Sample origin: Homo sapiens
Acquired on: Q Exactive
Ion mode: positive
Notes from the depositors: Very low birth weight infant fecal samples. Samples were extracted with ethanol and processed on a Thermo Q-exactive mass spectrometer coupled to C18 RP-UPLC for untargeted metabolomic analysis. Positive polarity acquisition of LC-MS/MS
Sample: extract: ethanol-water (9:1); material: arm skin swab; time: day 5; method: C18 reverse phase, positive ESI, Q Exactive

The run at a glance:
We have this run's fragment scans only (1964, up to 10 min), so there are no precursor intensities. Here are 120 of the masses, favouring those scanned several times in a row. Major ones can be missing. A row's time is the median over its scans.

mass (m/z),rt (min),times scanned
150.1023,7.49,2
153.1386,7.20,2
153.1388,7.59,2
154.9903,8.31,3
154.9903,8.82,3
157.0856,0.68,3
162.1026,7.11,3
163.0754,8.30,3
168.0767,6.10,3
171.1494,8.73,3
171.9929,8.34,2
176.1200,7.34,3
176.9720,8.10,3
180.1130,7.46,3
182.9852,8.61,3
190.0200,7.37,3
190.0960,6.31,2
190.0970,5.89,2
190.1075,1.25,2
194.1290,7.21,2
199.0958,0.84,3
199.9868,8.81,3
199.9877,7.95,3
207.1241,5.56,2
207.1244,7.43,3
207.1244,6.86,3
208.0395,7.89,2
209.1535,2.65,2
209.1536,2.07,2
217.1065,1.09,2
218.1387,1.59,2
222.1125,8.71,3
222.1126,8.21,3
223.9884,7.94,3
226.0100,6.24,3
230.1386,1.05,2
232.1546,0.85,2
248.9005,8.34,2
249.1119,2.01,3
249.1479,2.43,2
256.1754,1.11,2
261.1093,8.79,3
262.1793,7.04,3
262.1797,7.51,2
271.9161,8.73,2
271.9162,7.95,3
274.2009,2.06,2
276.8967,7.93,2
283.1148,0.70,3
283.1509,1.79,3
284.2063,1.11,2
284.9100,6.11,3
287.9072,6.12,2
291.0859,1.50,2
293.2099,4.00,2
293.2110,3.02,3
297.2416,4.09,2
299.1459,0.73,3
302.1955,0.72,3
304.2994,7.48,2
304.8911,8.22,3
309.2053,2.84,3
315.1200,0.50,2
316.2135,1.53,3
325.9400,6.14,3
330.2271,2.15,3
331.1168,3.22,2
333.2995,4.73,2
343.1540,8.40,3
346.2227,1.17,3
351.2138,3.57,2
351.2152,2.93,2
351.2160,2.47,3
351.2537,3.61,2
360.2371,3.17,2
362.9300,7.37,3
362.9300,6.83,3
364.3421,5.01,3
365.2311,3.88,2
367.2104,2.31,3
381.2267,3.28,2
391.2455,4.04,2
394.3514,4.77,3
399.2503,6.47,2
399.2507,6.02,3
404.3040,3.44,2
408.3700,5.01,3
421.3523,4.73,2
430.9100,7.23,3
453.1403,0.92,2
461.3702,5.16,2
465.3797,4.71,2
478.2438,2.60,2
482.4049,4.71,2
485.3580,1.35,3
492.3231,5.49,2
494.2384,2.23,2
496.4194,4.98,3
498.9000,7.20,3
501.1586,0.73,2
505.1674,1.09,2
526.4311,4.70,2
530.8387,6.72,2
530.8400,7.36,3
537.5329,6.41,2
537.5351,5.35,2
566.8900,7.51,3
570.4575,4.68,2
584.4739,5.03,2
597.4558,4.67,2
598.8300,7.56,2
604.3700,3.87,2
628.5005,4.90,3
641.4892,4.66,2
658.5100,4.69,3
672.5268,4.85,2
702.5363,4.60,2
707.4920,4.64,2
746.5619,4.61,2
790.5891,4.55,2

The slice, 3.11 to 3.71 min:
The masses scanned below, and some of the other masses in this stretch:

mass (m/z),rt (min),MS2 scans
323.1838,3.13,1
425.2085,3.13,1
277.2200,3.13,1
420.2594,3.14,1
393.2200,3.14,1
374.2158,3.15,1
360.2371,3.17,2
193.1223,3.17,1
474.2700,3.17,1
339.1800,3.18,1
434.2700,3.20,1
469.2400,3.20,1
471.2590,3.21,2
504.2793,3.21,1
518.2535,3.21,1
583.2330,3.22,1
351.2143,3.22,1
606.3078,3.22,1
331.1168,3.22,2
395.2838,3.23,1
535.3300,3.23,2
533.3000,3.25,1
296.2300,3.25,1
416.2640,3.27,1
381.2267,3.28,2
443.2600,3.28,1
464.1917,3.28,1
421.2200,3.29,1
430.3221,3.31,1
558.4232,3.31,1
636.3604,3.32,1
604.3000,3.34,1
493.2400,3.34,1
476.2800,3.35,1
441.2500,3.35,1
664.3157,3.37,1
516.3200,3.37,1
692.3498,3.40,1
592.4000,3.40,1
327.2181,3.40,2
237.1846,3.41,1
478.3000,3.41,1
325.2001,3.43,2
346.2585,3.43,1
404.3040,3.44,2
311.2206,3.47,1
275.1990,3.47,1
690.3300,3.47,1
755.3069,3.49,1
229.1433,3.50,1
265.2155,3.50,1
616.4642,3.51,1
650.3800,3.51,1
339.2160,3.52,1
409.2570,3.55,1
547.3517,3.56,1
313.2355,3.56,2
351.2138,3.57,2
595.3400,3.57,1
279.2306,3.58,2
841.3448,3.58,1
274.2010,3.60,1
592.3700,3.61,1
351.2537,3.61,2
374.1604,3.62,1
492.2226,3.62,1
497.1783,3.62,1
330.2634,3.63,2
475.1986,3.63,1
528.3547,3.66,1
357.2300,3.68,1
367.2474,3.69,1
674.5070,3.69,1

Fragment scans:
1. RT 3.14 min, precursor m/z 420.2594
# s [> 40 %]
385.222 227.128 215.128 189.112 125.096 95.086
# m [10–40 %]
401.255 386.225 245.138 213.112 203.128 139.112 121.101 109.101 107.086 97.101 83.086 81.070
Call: Best ion formula, uncertain: C20H38NO8+.
Fragment ions:
  385.222 = C20H33O7+ (loss of H2O + NH3)
  245.138 = C12H21O5+
  227.128 = C12H19O4+
  215.128 = C11H19O4+
  213.112 = C11H17O4+
  203.128 = C10H19O4+
  189.112 = C9H17O4+
  139.112 = C9H15O+
  125.096 = C8H13O+
  121.101 = C9H13+
  109.101 = C8H13+
  107.086 = C8H11+
  97.101 = C7H13+
  95.086 = C7H11+
  83.086 = C6H11+
  81.070 = C6H9+

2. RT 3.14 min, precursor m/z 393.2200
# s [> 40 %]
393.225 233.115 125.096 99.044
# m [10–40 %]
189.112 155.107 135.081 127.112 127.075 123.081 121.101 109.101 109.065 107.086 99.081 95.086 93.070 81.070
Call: By mass alone: 121.101 C9H13+, 109.101 C8H13+, 107.086 C8H11+, 95.086 C7H11+, 93.070 C7H9+, 81.070 C6H9+.

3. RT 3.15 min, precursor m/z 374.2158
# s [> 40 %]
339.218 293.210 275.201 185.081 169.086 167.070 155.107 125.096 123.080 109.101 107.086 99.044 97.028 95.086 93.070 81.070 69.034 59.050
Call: Best ion formula, uncertain: C18H32NO7+. A better scan would help confirm this.
Fragment ions:
  185.081 = C9H13O4+
  169.086 = C9H13O3+
  167.070 = C9H11O3+
  155.107 = C9H15O2+
  125.096 = C8H13O+
  123.080 = C8H11O+
  109.101 = C8H13+
  107.086 = C8H11+
  99.044 = C5H7O2+
  97.028 = C5H5O2+
  95.086 = C7H11+
  93.070 = C7H9+
  81.070 = C6H9+
  69.034 = C4H5O+
  59.050 = C3H7O+

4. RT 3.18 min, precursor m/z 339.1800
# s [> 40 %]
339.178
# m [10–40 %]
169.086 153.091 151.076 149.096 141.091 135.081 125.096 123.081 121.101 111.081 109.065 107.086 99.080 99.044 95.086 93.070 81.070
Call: Likely formula C16H28O6 ([M+Na]+, ion C16H28NaO6+). This ion alone may not settle the call.
Fragment ions:
  339.178 = C16H28NaO6+ precursor
  169.086 = C9H13O3+
  153.091 = C9H13O2+
  151.076 = C9H11O2+
  149.096 = C10H13O+
  141.091 = C8H13O2+
  135.081 = C9H11O+
  125.096 = C8H13O+
  123.081 = C8H11O+
  121.101 = C9H13+
  111.081 = C7H11O+
  109.065 = C7H9O+
  107.086 = C8H11+
  99.080 = C6H11O+
  99.044 = C5H7O2+
  95.086 = C7H11+
  93.070 = C7H9+
  81.070 = C6H9+

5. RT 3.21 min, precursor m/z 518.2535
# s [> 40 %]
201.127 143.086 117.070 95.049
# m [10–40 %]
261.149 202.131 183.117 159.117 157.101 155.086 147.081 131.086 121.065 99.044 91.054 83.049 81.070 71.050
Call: By mass alone: 159.117 C12H15+, 157.101 C12H13+, 155.086 C12H11+, 143.086 C11H11+, 131.086 C10H11+, 117.070 C9H9+, 91.054 C7H7+, 81.070 C6H9+, 71.050 C4H7O+. Ranked ion formulas (unconfirmed): C31H36NO6+, score 0.35.

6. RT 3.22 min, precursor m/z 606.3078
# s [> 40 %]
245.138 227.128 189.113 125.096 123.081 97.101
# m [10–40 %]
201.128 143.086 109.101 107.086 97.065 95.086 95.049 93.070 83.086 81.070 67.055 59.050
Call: By mass alone: 143.086 C11H11+, 109.101 C8H13+, 107.086 C8H11+, 97.101 C7H13+, 95.086 C7H11+, 93.070 C7H9+, 83.086 C6H11+, 81.070 C6H9+, 67.055 C5H7+, 59.050 C3H7O+. Ranked ion formulas (unconfirmed): C35H44NO8+, score 0.09.

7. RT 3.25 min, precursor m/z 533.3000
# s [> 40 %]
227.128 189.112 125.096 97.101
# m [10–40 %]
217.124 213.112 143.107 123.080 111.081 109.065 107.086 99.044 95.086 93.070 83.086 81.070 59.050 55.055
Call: By mass alone: 107.086 C8H11+, 97.101 C7H13+, 95.086 C7H11+, 93.070 C7H9+, 83.086 C6H11+, 81.070 C6H9+, 59.050 C3H7O+, 55.055 C4H7+.

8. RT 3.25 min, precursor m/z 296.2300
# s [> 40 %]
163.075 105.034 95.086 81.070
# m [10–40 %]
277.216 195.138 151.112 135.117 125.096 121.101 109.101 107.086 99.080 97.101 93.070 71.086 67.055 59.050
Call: Best ion formula, uncertain: C18H31O3+. Class: Fatty Acyls. What was isolated is the M+1 isotope of that ion.

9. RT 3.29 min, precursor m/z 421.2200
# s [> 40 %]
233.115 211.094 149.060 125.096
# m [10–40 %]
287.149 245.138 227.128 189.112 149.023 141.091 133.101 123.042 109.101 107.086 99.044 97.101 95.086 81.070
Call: By mass alone: 133.101 C10H13+, 109.101 C8H13+, 107.086 C8H11+, 97.101 C7H13+, 95.086 C7H11+, 81.070 C6H9+. Ranked ion formulas (unconfirmed): C21H34NaO7+, score 0.14.

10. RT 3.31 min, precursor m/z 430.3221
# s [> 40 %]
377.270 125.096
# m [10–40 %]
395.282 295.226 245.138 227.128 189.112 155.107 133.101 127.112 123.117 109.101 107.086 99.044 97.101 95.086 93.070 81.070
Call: By mass alone: 133.101 C10H13+, 123.117 C9H15+, 109.101 C8H13+, 107.086 C8H11+, 97.101 C7H13+, 95.086 C7H11+, 93.070 C7H9+, 81.070 C6H9+.

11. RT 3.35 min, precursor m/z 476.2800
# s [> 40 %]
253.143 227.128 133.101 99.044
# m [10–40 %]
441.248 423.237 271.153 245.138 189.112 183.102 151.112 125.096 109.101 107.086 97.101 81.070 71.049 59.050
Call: By mass alone: 133.101 C10H13+, 109.101 C8H13+, 107.086 C8H11+, 97.101 C7H13+, 81.070 C6H9+, 59.050 C3H7O+.

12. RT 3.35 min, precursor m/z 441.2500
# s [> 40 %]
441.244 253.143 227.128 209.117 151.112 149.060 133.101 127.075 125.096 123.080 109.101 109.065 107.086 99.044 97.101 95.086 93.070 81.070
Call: By mass alone: 133.101 C10H13+, 109.101 C8H13+, 107.086 C8H11+, 97.101 C7H13+, 95.086 C7H11+, 93.070 C7H9+, 81.070 C6H9+. Ranked ion formulas (unconfirmed): C23H37O8+, score 0.19.

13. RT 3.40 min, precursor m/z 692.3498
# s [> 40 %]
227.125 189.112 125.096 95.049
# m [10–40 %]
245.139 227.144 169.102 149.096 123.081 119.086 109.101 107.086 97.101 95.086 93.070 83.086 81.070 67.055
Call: By mass alone: 169.102 C13H13+, 119.086 C9H11+, 109.101 C8H13+, 107.086 C8H11+, 97.101 C7H13+, 95.086 C7H11+, 93.070 C7H9+, 83.086 C6H11+, 81.070 C6H9+, 67.055 C5H7+.

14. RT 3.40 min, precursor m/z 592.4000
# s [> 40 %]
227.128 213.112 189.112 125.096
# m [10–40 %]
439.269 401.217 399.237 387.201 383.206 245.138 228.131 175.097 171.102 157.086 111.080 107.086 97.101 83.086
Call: By mass alone: 107.086 C8H11+, 97.101 C7H13+, 83.086 C6H11+. Ranked ion formulas (unconfirmed): C30H59NO8P+, score 0.10.

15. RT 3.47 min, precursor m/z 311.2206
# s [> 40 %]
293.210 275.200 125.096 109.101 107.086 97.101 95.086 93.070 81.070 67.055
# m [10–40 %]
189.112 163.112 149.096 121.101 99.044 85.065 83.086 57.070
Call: Ion formula C18H31O4+; adduct and structure open.
Fragment ions:
  293.210 = C18H29O3+ (loss of H2O)
  275.200 = C18H27O2+ (loss of 2 H2O)
  189.112 = C9H17O4+
  163.112 = C11H15O+
  149.096 = C10H13O+
  125.096 = C8H13O+
  121.101 = C9H13+
  109.101 = C8H13+
  107.086 = C8H11+
  99.044 = C5H7O2+
  97.101 = C7H13+
  95.086 = C7H11+
  93.070 = C7H9+
  85.065 = C5H9O+
  83.086 = C6H11+
  81.070 = C6H9+
  67.055 = C5H7+
  57.070 = C4H9+

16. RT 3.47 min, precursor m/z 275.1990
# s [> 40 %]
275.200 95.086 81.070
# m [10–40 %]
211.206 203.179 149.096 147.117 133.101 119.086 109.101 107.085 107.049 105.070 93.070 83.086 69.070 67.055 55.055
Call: Ion formula C18H27O2+; adduct and structure open. Class: Fatty Acyls.
Fragment ions:
  275.200 = C18H27O2+ precursor
  203.179 = C15H23+ (loss of C3H4O2)
  149.096 = C10H13O+
  147.117 = C11H15+
  133.101 = C10H13+
  119.086 = C9H11+
  109.101 = C8H13+
  107.085 = C8H11+
  107.049 = C7H7O+
  105.070 = C8H9+
  95.086 = C7H11+
  93.070 = C7H9+
  83.086 = C6H11+
  81.070 = C6H9+
  69.070 = C5H9+
  67.055 = C5H7+
  55.055 = C4H7+

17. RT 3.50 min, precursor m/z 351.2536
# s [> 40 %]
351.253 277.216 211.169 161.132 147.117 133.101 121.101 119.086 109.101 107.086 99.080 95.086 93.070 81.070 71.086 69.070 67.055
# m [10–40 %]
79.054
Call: Tentatively the lipid MG 18:3;O (C21H36O5, [M+H-H2O]+).
Fragment ions:
  351.253 = C21H35O4+ precursor
  277.216 = C18H29O2+ (loss of C3H6O2)
  211.169 = C13H23O2+
  161.132 = C12H17+
  147.117 = C11H15+
  133.101 = C10H13+
  121.101 = C9H13+
  119.086 = C9H11+
  109.101 = C8H13+
  107.086 = C8H11+
  99.080 = C6H11O+
  95.086 = C7H11+
  93.070 = C7H9+
  81.070 = C6H9+
  79.054 = C6H7+
  71.086 = C5H11+
  69.070 = C5H9+
  67.055 = C5H7+

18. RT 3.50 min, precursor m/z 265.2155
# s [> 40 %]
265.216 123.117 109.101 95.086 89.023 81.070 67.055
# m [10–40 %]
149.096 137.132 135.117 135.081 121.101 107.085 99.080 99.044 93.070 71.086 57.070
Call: Ion formula C17H29O2+; adduct and structure open.
Fragment ions:
  265.216 = C17H29O2+ precursor
  149.096 = C10H13O+
  137.132 = C10H17+
  135.117 = C10H15+
  135.081 = C9H11O+
  123.117 = C9H15+
  121.101 = C9H13+
  109.101 = C8H13+
  107.085 = C8H11+
  99.080 = C6H11O+
  99.044 = C5H7O2+
  95.086 = C7H11+
  93.070 = C7H9+
  81.070 = C6H9+
  71.086 = C5H11+
  67.055 = C5H7+
  57.070 = C4H9+

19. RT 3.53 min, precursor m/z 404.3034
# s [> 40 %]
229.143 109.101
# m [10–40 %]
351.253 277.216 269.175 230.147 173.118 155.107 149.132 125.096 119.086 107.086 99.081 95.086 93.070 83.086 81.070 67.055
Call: Likely formula C21H38O6 ([M+NH4]+, ion C21H42NO6+).
Fragment ions:
  351.253 = C21H35O4+ (loss of 2 H2O + NH3)
  277.216 = C18H29O2+
  229.143 = C12H21O4+
  173.118 = C9H17O3+
  155.107 = C9H15O2+
  149.132 = C11H17+
  125.096 = C8H13O+
  119.086 = C9H11+
  109.101 = C8H13+
  107.086 = C8H11+
  99.081 = C6H11O+
  95.086 = C7H11+
  93.070 = C7H9+
  83.086 = C6H11+
  81.070 = C6H9+
  67.055 = C5H7+

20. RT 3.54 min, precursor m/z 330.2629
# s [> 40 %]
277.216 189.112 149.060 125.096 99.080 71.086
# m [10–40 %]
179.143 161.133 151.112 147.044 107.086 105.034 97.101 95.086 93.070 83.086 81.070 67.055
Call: Likely formula C18H32O4 ([M+NH4]+, ion C18H36NO4+).
Fragment ions:
  277.216 = C18H29O2+ (loss of 2 H2O + NH3)
  189.112 = C9H17O4+
  179.143 = C12H19O+
  161.133 = C12H17+
  151.112 = C10H15O+
  149.060 = C9H9O2+
  125.096 = C8H13O+
  107.086 = C8H11+
  105.034 = C7H5O+
  99.080 = C6H11O+
  97.101 = C7H13+
  95.086 = C7H11+
  93.070 = C7H9+
  83.086 = C6H11+
  81.070 = C6H9+
  71.086 = C5H11+
  67.055 = C5H7+

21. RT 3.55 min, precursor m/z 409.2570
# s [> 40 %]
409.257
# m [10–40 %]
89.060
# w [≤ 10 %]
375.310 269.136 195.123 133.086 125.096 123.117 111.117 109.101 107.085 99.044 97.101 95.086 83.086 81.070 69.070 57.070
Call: Likely formula C21H38O6 ([M+Na]+, ion C21H38NaO6+). This ion alone may not settle the call.
Fragment ions:
  409.257 = C21H38NaO6+ precursor
  269.136 = C12H22NaO5+
  195.123 = C8H19O5+
  125.096 = C8H13O+
  123.117 = C9H15+
  111.117 = C8H15+
  109.101 = C8H13+
  107.085 = C8H11+
  99.044 = C5H7O2+
  97.101 = C7H13+
  95.086 = C7H11+
  83.086 = C6H11+
  81.070 = C6H9+
  69.070 = C5H9+
  57.070 = C4H9+

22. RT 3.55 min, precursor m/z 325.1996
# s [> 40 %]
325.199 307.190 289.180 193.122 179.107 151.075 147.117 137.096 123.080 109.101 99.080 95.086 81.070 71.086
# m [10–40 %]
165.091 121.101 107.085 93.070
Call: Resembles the [M+H-2H2O]+ spectrum of FA 18:2;O3 (m/z 293.2111); the precursor differs by +O2. Ion formula C18H29O5+. The link is tentative.
Fragment ions:
  325.199 = C18H29O5+ precursor
  307.190 = C18H27O4+ (loss of H2O)
  289.180 = C18H25O3+ (loss of 2 H2O)
  193.122 = C12H17O2+
  179.107 = C11H15O2+
  165.091 = C10H13O2+
  151.075 = C9H11O2+
  147.117 = C11H15+
  137.096 = C9H13O+
  123.080 = C8H11O+
  121.101 = C9H13+
  109.101 = C8H13+
  107.085 = C8H11+
  95.086 = C7H11+
  93.070 = C7H9+
  81.070 = C6H9+

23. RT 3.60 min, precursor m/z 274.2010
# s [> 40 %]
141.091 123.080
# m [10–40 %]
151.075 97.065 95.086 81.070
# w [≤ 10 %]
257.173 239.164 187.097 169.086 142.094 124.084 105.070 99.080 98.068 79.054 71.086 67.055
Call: Likely formula C14H24O4 ([M+NH4]+, ion C14H28NO4+).
Fragment ions:
  257.173 = C14H25O4+ (loss of NH3)
  239.164 = C14H23O3+ (loss of H2O + NH3)
  141.091 = C8H13O2+
  123.080 = C8H11O+
  99.080 = C6H11O+
  97.065 = C6H9O+
  95.086 = C7H11+
  81.070 = C6H9+

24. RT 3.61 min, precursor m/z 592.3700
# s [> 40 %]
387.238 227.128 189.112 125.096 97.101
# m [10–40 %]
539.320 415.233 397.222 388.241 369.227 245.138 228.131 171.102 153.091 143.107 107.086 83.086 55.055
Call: Likely formula C29H50O11 ([M+NH4]+, ion C29H54NO11+).
Fragment ions:
  539.320 = C29H47O9+ (loss of 2 H2O + NH3)
  415.233 = C21H35O8+
  387.238 = C20H35O7+
  369.227 = C20H33O6+
  245.138 = C12H21O5+
  227.128 = C12H19O4+
  189.112 = C9H17O4+
  171.102 = C9H15O3+
  153.091 = C9H13O2+
  143.107 = C8H15O2+
  125.096 = C8H13O+
  107.086 = C8H11+
  97.101 = C7H13+
  83.086 = C6H11+
  55.055 = C4H7+

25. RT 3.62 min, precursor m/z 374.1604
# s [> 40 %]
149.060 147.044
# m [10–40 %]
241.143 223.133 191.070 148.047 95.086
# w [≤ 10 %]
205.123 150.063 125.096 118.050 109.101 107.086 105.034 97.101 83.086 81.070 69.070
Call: Likely formula C20H20O6 ([M+NH4]+, ion C20H24NO6+).
Fragment ions:
  223.133 = C13H19O3+
  205.123 = C13H17O2+
  191.070 = C11H11O3+
  149.060 = C9H9O2+
  147.044 = C9H7O2+
  125.096 = C8H13O+
  109.101 = C8H13+
  107.086 = C8H11+
  105.034 = C7H5O+
  97.101 = C7H13+
  95.086 = C7H11+
  83.086 = C6H11+
  81.070 = C6H9+
  69.070 = C5H9+

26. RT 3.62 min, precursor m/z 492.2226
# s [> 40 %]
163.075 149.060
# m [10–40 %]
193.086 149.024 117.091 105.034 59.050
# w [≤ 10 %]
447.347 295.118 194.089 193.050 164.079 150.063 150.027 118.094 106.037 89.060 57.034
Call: Likely formula C25H30O9 ([M+NH4]+, ion C25H34NO9+). Class: Benzene and substituted derivatives.
Fragment ions:
  193.086 = C11H13O3+
  163.075 = C10H11O2+
  149.060 = C9H9O2+
  149.024 = C8H5O3+
  117.091 = C6H13O2+
  105.034 = C7H5O+
  89.060 = C4H9O2+
  59.050 = C3H7O+

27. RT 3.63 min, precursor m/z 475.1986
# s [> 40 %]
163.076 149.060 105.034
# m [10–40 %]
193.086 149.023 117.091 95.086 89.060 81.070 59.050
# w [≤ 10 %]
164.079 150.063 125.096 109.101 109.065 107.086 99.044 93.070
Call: Comes out with scan 26, and the two masses fit one molecule, C25H30O9, as [M+NH4]+ there and [M+H]+ here. Tentatively O=C(OCCOCCOCCOCCOCCOC(=O)c1ccccc1)C(=O)c1ccccc1 or a related isomer (C25H30O9, [M+H]+).
Ranked candidates for C25H30O9 [M+H]+:
  O=C(OCCOCCOCCOCCOCCOC(=O)c1ccccc1)C(=O)c1ccccc1 0.16
  not listed 0.84
Fragment ions:
  193.086 = C11H13O3+
  163.076 = C10H11O2+
  149.060 = C9H9O2+
  149.023 = C8H5O3+
  125.096 = C8H13O+
  117.091 = C6H13O2+
  109.101 = C8H13+
  109.065 = C7H9O+
  107.086 = C8H11+
  105.034 = C7H5O+
  99.044 = C5H7O2+
  95.086 = C7H11+
  93.070 = C7H9+
  89.060 = C4H9O2+
  81.070 = C6H9+
  59.050 = C3H7O+

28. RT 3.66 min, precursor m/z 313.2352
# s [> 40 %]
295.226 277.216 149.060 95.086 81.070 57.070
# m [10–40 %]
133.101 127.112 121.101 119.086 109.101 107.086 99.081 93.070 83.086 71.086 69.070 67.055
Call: Comes out with scan 20, and together they fit one molecule, C18H32O4, as [M+NH4]+ there and [M+H]+ here. So this ion is probably C18H33O4+.
Fragment ions:
  277.216 = C18H29O2+ (loss of 2 H2O)
  149.060 = C9H9O2+
  133.101 = C10H13+
  121.101 = C9H13+
  119.086 = C9H11+
  109.101 = C8H13+
  107.086 = C8H11+
  99.081 = C6H11O+
  95.086 = C7H11+
  93.070 = C7H9+
  83.086 = C6H11+
  81.070 = C6H9+
  71.086 = C5H11+
  69.070 = C5H9+
  67.055 = C5H7+
  57.070 = C4H9+

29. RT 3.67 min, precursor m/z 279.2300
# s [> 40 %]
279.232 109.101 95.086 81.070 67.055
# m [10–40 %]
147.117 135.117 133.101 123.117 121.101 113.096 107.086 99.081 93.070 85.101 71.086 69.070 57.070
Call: Ion formula C18H31O2+; adduct and structure open. Class: Fatty Acyls.
Fragment ions:
  279.232 = C18H31O2+ precursor
  147.117 = C11H15+
  135.117 = C10H15+
  133.101 = C10H13+
  123.117 = C9H15+
  121.101 = C9H13+
  113.096 = C7H13O+
  109.101 = C8H13+
  107.086 = C8H11+
  99.081 = C6H11O+
  95.086 = C7H11+
  93.070 = C7H9+
  85.101 = C6H13+
  81.070 = C6H9+
  71.086 = C5H11+
  69.070 = C5H9+
  67.055 = C5H7+
  57.070 = C4H9+

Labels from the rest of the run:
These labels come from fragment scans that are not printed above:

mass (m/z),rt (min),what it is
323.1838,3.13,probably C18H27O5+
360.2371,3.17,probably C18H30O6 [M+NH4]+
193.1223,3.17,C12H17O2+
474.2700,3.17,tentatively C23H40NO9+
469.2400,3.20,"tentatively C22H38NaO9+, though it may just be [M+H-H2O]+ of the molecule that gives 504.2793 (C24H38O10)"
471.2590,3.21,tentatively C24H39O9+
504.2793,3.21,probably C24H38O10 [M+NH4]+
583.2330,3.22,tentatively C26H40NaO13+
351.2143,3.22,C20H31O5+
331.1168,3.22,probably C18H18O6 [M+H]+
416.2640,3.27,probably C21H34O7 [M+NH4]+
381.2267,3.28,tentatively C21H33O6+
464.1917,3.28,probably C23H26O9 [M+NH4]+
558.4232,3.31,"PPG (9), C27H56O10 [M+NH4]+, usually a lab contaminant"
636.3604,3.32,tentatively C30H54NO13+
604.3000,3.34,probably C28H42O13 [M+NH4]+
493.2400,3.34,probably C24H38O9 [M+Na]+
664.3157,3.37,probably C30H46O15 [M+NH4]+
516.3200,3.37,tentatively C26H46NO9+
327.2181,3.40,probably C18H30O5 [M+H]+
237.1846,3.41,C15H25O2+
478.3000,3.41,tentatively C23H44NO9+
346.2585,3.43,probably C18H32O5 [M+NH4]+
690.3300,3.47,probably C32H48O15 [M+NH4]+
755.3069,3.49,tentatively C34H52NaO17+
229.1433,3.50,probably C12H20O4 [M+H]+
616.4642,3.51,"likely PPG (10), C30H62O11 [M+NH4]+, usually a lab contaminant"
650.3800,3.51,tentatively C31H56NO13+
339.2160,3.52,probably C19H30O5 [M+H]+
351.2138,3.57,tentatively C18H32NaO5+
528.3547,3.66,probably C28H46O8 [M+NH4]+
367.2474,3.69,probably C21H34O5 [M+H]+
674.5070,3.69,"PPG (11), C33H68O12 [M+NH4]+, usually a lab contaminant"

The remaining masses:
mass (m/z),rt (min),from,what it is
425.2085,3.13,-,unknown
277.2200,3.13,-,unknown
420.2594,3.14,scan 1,tentatively C20H38NO8+
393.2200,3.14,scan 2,unknown
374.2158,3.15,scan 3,tentatively C18H32NO7+
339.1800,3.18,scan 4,probably C16H28O6 [M+Na]+
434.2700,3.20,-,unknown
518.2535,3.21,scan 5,unknown
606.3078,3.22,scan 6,unknown
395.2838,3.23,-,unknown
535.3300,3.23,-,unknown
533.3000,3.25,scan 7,unknown
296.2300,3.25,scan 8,perhaps an isotope peak of C18H31O3+
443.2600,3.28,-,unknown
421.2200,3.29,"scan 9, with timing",probably [M+Na]+ of the molecule that gives 416.2640 (C21H34O7)
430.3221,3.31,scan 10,unknown
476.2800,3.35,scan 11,unknown
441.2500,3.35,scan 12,unknown
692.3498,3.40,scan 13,unknown
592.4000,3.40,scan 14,unknown
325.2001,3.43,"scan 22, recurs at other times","C18H29O5+ (perhaps background, or a peak's tail)"
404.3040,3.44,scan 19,probably C21H38O6 [M+NH4]+
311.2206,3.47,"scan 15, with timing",probably [M+H-H2O]+ of the molecule that gives 346.2585 (C18H32O5)
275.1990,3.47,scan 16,C18H27O2+
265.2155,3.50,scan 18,C17H29O2+
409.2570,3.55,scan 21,probably C21H38O6 [M+Na]+
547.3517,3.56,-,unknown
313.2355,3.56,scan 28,probably C18H32O4 [M+H]+
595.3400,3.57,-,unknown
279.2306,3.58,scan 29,C18H31O2+
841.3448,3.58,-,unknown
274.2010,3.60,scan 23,probably C14H24O4 [M+NH4]+
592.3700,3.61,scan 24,probably C29H50O11 [M+NH4]+
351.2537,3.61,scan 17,"tentatively MG 18:3;O, C21H36O5 [M+H-H2O]+"
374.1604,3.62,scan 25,probably C20H20O6 [M+NH4]+
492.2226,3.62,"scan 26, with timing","probably [M+NH4]+ of the molecule that gives 475.1986 (C25H30O9), usually a lab contaminant"
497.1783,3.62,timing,"probably [M+Na]+ of the molecule that gives 475.1986 (C25H30O9), usually a lab contaminant"
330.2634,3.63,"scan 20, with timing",probably [M+NH4]+ of the molecule that gives 313.2355 (C18H32O4)
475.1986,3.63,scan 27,"tentatively O=C(OCCOCCOCCOCCOCCOC(=O)c1ccccc1)C(=O)c1ccccc1 or an isomer, C25H30O9 [M+H]+, usually a lab contaminant"
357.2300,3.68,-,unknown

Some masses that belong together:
- At 3.27 min, 2 masses probably come from one molecule, C21H34O7: 416.2640 [M+NH4]+ and 421.2200 [M+Na]+.
- At 3.43 min, 2 masses probably come from one molecule, C18H32O5: 346.2585 [M+NH4]+ and 311.2206 [M+H-H2O]+.
- At 3.56 min, 2 masses probably come from one molecule, C18H32O4: 313.2355 [M+H]+ and 330.2634 [M+NH4]+.
- At 3.63 min, 3 masses probably come from one molecule, tentatively O=C(OCCOCCOCCOCCOCCOC(=O)c1ccccc1)C(=O)c1ccccc1 or an isomer (C25H30O9), usually a lab contaminant: 475.1986 [M+H]+, 497.1783 [M+Na]+ and 492.2226 [M+NH4]+.